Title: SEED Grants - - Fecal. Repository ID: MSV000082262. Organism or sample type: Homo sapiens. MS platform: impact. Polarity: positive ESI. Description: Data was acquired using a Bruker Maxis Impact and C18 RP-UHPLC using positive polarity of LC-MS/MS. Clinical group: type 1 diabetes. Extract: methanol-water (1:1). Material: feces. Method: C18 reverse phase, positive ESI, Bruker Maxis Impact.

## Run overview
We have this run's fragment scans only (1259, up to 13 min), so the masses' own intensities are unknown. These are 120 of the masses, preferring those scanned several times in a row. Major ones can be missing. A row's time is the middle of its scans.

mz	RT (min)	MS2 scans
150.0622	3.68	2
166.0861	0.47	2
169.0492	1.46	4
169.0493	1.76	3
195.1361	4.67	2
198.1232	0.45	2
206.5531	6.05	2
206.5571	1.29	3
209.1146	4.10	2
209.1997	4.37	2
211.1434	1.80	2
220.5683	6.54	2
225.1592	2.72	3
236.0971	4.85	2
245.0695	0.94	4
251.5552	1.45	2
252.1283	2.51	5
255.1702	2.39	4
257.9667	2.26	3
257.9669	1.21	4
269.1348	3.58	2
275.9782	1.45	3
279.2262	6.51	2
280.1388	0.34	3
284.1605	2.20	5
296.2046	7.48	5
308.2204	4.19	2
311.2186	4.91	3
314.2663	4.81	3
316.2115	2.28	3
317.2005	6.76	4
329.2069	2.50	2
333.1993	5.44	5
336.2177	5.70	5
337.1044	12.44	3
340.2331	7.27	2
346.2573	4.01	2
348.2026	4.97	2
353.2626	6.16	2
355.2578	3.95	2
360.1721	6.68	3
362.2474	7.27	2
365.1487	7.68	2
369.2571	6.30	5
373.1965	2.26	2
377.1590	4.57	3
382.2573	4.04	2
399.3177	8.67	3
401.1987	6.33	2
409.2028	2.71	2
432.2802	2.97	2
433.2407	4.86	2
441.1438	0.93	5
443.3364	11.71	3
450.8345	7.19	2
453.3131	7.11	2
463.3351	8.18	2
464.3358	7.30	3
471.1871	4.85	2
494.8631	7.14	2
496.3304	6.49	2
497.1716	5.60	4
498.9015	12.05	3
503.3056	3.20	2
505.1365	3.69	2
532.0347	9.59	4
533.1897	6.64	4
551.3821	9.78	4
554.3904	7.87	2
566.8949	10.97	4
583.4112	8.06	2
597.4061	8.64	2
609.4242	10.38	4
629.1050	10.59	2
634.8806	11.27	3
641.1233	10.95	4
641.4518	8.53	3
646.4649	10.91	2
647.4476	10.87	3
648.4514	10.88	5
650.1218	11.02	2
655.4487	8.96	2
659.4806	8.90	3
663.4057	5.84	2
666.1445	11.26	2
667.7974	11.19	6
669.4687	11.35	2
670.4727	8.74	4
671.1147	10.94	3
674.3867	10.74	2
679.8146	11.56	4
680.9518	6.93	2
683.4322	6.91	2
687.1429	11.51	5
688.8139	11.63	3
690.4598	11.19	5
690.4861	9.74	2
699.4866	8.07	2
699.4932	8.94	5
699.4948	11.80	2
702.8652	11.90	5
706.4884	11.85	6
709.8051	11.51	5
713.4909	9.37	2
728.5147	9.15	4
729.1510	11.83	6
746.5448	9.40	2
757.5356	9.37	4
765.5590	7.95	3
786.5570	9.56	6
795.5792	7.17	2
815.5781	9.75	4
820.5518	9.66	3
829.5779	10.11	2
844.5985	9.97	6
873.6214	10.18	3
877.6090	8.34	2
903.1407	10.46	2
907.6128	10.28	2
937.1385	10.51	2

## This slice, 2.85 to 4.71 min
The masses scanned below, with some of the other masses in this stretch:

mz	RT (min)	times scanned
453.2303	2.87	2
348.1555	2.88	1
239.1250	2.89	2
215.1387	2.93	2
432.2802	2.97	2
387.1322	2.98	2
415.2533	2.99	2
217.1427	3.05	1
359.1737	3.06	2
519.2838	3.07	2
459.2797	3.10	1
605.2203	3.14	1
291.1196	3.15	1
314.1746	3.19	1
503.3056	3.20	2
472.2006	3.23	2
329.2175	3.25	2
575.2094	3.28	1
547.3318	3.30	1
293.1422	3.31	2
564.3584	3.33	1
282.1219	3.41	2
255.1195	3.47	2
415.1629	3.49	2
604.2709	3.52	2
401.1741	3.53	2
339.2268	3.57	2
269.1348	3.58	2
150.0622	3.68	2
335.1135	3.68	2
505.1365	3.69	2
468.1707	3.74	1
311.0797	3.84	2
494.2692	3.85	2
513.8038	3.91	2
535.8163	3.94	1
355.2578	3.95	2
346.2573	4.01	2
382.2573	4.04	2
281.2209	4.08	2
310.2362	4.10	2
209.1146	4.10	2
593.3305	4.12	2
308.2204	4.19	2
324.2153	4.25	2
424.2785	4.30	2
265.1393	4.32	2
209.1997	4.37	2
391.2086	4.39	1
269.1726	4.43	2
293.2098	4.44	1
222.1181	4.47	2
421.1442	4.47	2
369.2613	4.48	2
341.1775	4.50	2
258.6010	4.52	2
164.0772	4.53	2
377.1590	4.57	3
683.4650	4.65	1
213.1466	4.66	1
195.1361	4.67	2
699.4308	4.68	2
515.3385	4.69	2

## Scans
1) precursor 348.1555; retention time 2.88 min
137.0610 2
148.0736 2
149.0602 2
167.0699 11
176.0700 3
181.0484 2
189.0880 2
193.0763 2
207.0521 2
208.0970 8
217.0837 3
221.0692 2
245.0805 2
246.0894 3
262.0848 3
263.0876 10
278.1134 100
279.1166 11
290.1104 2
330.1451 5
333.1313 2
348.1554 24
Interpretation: Best ion formula, uncertain: C17H22N3O5+.
Peak formulas, by exact mass:
- 348.1554 C17H22N3O5+ (precursor)
- 330.1451 C17H20N3O4+
- 278.1134 C13H16N3O4+
- 208.0970 C11H14NO3+
- 167.0699 C9H11O3+

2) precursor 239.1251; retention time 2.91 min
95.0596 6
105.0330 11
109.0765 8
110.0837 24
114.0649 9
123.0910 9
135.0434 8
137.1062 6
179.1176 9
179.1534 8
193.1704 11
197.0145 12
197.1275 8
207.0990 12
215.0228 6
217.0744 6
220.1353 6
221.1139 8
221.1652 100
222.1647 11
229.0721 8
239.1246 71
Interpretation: Mass differences fit CH4O to 207.0990, C5H7NO3 to 110.0837.

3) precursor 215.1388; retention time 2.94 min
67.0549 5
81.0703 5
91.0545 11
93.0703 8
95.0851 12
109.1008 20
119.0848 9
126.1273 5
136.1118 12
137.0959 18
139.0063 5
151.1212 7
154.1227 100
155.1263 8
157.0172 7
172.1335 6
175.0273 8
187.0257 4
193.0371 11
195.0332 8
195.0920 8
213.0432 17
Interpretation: Best ion formula, uncertain: C10H19N2O3+.
Chance of each structure for C10H18N2O3 [M+H]+:
- 2-[1-[(carbamoylamino)methyl]cyclohexyl]acetic acid, NC(=O)NCC1(CC(=O)O)CCCCC1, p=22%
- not listed, p=78%
Peak formulas, by exact mass:
- 172.1335 C9H18NO2+
- 154.1227 C9H16NO+
- 137.0959 C9H13O+
- 136.1118 C9H14N+
- 126.1273 C8H16N+
- 119.0848 C9H11+
- 109.1008 C8H13+
- 95.0851 C7H11+
- 93.0703 C7H9+
- 91.0545 C7H7+
- 81.0703 C6H9+
- 67.0549 C5H7+

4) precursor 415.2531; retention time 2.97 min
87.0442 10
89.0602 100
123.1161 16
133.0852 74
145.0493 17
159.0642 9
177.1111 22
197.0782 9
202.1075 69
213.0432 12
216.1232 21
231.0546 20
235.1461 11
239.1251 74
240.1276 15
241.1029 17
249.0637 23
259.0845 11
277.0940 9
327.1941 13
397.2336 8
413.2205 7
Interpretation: Tentatively Nonaethylene glycol, OCCOCCOCCOCCOCCOCCOCCOCCOCCO (C18H38O10, [M+H]+). Much of the strong signal is not assigned to this ion.

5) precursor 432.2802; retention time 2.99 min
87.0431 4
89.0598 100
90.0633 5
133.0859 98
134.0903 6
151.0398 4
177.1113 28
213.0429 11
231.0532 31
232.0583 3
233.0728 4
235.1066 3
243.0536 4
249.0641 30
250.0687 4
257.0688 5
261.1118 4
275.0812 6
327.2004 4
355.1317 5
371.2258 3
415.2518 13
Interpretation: Appears at about the same time as scan 4, and together they fit one molecule, C18H38O10, as [M+H]+ there and [M+NH4]+ here. Likely Nonaethylene glycol, OCCOCCOCCOCCOCCOCCOCCOCCOCCO (C18H38O10, [M+NH4]+). Class: Organooxygen compounds.
Chance of each structure for C18H38O10 [M+NH4]+:
- Nonaethylene glycol, OCCOCCOCCOCCOCCOCCOCCOCCOCCO, p=83%
- not listed, p=17%
Peak formulas, by exact mass:
- 415.2518 C18H39O10+
- 177.1113 C8H17O4+ (*CCOCCOCCOCCO)
- 133.0859 C6H13O3+ (*CCOCCOCCO)
- 89.0598 C4H9O2+ (*CCOCCO)
- 87.0431 C4H7O2+

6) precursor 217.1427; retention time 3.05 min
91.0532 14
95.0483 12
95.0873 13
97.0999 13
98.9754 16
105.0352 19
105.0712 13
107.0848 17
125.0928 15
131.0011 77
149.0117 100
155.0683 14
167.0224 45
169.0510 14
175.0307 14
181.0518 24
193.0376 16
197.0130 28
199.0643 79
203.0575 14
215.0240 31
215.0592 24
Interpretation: Best ion formula, uncertain: C11H21O4+. Much of the strong signal is not assigned to this ion.

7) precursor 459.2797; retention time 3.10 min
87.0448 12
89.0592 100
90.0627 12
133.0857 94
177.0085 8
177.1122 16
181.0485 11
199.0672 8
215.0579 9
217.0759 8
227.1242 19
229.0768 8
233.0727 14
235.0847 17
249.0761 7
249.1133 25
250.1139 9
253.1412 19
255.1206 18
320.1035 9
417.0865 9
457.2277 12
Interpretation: Likely decaethylene glycol, OCCOCCOCCOCCOCCOCCOCCOCCOCCOCCO (C20H42O11, [M+H]+). This scan alone may not settle the call.
Chance of each structure for C20H42O11 [M+H]+:
- decaethylene glycol, OCCOCCOCCOCCOCCOCCOCCOCCOCCOCCO, p=78%
- not listed, p=22%
Peak formulas, by exact mass:
- 249.1133 C14H17O4+
- 215.0579 C9H11O6+
- 181.0485 C9H9O4+
- 177.1122 C8H17O4+ (*CCOCCOCCOCCO)
- 133.0857 C6H13O3+ (*CCOCCOCCO)
- 89.0592 C4H9O2+ (*CCOCCO)
- 87.0448 C4H7O2+

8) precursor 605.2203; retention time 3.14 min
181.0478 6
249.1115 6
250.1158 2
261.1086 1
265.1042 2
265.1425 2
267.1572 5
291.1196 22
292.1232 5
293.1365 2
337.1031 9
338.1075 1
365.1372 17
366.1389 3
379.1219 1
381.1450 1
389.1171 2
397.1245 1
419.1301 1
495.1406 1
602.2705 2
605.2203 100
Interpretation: Likely Lyoniresinol 9'-glucoside, COc1cc(C2c3c(cc(OC)c(O)c3OC)CC(CO)C2COC2OC(CO)C(O)C(O)C2O)cc(OC)c1O or a close isomer (C28H38O13, [M+Na]+). Class: Lignan glycosides.
Peak formulas, by exact mass:
- 605.2203 C28H38NaO13+ (precursor)
- 397.1245 C20H22NaO7+
- 389.1171 C18H22NaO8+
- 365.1372 C20H22NaO5+
- 337.1031 C18H18NaO5+
- 261.1086 C13H18NaO4+

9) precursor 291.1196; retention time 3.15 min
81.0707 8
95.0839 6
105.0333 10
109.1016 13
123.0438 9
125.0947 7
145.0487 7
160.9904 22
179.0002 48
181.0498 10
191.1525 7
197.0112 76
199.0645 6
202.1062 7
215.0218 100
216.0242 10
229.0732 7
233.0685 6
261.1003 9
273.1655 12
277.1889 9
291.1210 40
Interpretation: Best ion formula, uncertain: C14H20NaO5+. This scan alone may not settle the call. Much of the strong signal is not assigned to this ion.

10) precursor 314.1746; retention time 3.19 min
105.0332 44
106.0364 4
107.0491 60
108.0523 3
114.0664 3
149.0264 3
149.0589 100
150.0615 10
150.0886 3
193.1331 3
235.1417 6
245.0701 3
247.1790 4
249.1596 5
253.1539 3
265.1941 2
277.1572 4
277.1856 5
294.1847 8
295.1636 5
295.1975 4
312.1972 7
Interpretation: Ion formula C19H24NO3+; adduct and structure open. This scan alone may not settle the call.
Peak formulas, by exact mass:
- 149.0589 C9H9O2+
- 107.0491 C7H7O+
- 105.0332 C7H5O+

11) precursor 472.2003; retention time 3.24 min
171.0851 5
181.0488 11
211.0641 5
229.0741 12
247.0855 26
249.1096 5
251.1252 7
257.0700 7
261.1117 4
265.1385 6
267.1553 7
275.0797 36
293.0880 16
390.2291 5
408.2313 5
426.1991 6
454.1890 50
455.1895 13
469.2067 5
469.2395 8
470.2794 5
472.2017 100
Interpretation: Mass differences fit H2O to 454.1890. Formula candidates: C23H31NNaO8+, score 0.13.

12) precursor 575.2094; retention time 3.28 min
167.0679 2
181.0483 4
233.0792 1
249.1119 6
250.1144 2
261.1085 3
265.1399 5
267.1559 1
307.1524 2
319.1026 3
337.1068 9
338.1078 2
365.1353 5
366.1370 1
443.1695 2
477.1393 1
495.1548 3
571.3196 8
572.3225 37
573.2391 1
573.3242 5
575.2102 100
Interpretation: Best ion formula, uncertain: C27H36NaO12+.

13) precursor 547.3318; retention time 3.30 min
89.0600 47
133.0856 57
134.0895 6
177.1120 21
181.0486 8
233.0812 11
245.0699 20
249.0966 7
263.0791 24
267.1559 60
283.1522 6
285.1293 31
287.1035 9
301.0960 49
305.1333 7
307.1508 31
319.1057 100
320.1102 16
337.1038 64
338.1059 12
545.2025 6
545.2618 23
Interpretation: Ion formula C24H51O13+; adduct and structure open. Much of the strong signal is not assigned to this ion.

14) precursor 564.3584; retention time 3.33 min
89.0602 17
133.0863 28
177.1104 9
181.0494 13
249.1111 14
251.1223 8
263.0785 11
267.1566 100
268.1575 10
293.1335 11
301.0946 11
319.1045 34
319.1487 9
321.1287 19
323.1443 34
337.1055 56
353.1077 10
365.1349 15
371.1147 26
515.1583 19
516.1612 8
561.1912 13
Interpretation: [M+NH4]+ of C24H50O13; a weak lead is dodecaethylene glycol, OCCOCCOCCOCCOCCOCCOCCOCCOCCOCCOCCOCCO or something close to it.

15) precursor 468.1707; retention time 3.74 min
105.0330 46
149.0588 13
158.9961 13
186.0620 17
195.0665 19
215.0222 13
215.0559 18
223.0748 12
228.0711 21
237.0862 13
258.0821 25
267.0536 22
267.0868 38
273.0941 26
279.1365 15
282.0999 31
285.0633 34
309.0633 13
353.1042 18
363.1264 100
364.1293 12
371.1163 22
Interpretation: Formula candidates: C22H30NO8S+, score 0.14.

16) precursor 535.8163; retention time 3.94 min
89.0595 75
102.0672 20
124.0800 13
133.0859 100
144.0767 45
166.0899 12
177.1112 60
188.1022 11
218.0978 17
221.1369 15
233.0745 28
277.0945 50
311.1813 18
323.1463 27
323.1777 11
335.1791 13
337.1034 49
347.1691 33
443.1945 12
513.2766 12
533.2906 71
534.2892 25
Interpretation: Fragments with one fitting formula: 89.0595 C4H9O2+. Commonly read as 89.0595 (polyethylene glycol unit), though other structures fit.

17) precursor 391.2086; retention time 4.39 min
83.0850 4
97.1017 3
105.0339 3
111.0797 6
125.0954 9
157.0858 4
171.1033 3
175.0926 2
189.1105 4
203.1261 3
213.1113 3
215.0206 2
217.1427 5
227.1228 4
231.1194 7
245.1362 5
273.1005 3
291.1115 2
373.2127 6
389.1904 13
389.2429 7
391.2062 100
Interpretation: Best ion formula, uncertain: C20H32NaO6+. This scan alone may not settle the call.
Peak formulas, by exact mass:
- 391.2062 C20H32NaO6+ (precursor)
- 231.1194 C9H20NaO5+
- 217.1427 C11H21O4+
- 203.1261 C10H19O4+
- 189.1105 C9H17O4+
- 171.1033 C9H15O3+
- 157.0858 C8H13O3+
- 105.0339 C7H5O+
- 97.1017 C7H13+
- 83.0850 C6H11+

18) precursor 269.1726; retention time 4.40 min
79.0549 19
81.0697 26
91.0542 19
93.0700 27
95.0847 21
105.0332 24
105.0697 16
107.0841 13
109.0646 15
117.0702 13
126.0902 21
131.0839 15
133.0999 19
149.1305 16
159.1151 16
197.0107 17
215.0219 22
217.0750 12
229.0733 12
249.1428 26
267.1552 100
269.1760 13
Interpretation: Best ion formula, uncertain: C15H25O4+. This scan alone may not settle the call. Much of the strong signal is not assigned to this ion.

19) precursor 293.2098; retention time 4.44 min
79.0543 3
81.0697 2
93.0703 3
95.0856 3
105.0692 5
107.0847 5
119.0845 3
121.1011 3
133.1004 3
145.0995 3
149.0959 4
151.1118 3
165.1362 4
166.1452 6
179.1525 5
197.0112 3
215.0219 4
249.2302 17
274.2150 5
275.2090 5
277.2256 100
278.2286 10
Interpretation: Best ion formula, uncertain: C18H29O3+. This scan alone may not settle the call. Much of the strong signal is not assigned to this ion.

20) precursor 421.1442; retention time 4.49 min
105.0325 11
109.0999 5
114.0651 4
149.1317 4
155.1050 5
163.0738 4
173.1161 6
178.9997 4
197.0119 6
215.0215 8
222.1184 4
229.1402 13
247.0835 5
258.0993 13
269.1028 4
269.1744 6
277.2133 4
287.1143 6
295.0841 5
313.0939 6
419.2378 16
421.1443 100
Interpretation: Best ion formula, uncertain: C19H26NaO9+. Another ion of the same compound would help confirm this.
Peak formulas, by exact mass:
- 421.1443 C19H26NaO9+ (precursor)
- 313.0939 C14H17O8+
- 295.0841 C14H15O7+
- 287.1143 C13H19O7+
- 247.0835 C10H15O7+
- 215.0215 C8H7O7+
- 173.1161 C9H17O3+
- 155.1050 C7H16NaO2+

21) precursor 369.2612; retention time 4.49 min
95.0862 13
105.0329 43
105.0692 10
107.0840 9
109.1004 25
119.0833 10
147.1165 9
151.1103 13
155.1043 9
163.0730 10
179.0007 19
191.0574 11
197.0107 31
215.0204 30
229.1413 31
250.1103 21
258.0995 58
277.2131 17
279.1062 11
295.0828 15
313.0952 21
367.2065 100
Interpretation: Best ion formula, uncertain: C21H37O5+. This scan alone may not settle the call. Much of the strong signal is not assigned to this ion.

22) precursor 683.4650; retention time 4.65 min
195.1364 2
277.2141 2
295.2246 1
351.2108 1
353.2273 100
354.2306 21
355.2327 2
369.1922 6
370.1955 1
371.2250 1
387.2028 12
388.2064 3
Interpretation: Best ion formula, uncertain: C36H68NaO10+. This scan alone may not settle the call.

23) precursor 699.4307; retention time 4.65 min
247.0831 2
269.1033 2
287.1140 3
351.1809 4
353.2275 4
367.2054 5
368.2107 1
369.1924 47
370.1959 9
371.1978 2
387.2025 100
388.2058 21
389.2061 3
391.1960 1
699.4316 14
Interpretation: Formula candidates: C37H63O12+, score 0.18.

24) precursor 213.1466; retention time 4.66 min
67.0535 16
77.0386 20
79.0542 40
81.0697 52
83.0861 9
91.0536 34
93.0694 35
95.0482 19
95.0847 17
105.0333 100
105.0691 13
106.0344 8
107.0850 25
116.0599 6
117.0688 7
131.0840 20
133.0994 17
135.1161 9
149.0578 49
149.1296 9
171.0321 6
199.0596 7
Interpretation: Ion formula C12H21O3+; adduct and structure open. This scan alone may not settle the call.
Peak formulas, by exact mass:
- 135.1161 C10H15+
- 131.0840 C10H11+
- 117.0688 C9H9+
- 107.0850 C8H11+
- 105.0691 C8H9+
- 105.0333 C7H5O+
- 95.0847 C7H11+
- 95.0482 C6H7O+
- 93.0694 C7H9+
- 91.0536 C7H7+
- 83.0861 C6H11+
- 81.0697 C6H9+
- 79.0542 C6H7+
- 77.0386 C6H5+
- 67.0535 C5H7+

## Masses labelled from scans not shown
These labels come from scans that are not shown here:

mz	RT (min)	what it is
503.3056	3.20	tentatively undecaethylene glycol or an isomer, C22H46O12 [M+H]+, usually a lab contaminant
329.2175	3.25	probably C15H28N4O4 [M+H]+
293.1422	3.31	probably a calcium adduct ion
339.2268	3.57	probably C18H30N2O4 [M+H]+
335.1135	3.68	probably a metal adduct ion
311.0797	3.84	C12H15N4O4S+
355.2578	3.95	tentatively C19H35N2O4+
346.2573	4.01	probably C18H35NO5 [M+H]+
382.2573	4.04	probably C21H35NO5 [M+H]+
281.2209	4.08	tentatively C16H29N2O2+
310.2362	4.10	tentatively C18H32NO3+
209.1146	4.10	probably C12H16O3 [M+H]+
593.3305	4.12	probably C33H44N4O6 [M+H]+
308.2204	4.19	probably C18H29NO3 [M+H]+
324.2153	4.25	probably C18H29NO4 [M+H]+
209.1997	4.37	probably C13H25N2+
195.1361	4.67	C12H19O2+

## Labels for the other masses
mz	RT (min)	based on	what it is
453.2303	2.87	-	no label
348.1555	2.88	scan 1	tentatively C17H22N3O5+
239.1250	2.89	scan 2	no label
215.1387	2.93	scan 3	tentatively C10H19N2O3+
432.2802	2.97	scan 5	likely Nonaethylene glycol, C18H38O10 [M+NH4]+, usually a lab contaminant
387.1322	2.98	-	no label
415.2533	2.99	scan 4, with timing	probably [M+H]+ of the molecule that gives 432.2802 (likely Nonaethylene glycol), usually a lab contaminant
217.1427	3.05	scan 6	tentatively C11H21O4+ (the spectrum may be mixed)
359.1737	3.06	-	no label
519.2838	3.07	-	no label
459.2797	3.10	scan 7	likely decaethylene glycol, C20H42O11 [M+H]+, usually a lab contaminant
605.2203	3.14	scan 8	likely Lyoniresinol 9'-glucoside or an isomer, C28H38O13 [M+Na]+
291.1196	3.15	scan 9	tentatively C14H20NaO5+ (the spectrum may be mixed)
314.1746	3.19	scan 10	probably C19H24NO3+
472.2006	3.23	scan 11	no label
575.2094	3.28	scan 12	tentatively C27H36NaO12+
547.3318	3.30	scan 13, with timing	probably [M+H]+ of the molecule that gives 564.3584 (tentatively dodecaethylene glycol or an isomer), usually a lab contaminant
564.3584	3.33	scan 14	tentatively dodecaethylene glycol or an isomer, C24H50O13 [M+NH4]+, usually a lab contaminant
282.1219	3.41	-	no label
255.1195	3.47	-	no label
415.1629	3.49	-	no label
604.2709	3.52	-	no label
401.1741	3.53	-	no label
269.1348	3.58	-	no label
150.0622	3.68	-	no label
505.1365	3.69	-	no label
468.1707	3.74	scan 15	no label
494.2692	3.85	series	probably a PEG-type polymer or detergent, in a series 44.026 Da apart in neutral mass
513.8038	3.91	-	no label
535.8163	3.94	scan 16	no label
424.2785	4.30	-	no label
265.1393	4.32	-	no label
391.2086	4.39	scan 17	tentatively C20H32NaO6+
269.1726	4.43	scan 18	tentatively C15H25O4+ (the spectrum may be mixed)
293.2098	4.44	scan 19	tentatively C18H29O3+ (the spectrum may be mixed)
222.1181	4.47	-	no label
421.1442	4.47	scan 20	tentatively C19H26NaO9+
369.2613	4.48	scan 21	tentatively C21H37O5+ (the spectrum may be mixed)
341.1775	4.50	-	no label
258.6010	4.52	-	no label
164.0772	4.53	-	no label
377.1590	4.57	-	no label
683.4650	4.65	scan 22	tentatively C36H68NaO10+
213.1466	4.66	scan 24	probably C12H21O3+
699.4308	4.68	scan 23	no label
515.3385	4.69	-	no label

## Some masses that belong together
- At 2.97 min, 2 masses probably come from one molecule, likely Nonaethylene glycol (C18H38O10), usually a lab contaminant: 432.2802 [M+NH4]+ and 415.2533 [M+H]+.
- At 3.33 min, 2 masses probably come from one molecule, tentatively dodecaethylene glycol or an isomer (C24H50O13), usually a lab contaminant: 564.3584 [M+NH4]+ and 547.3318 [M+H]+.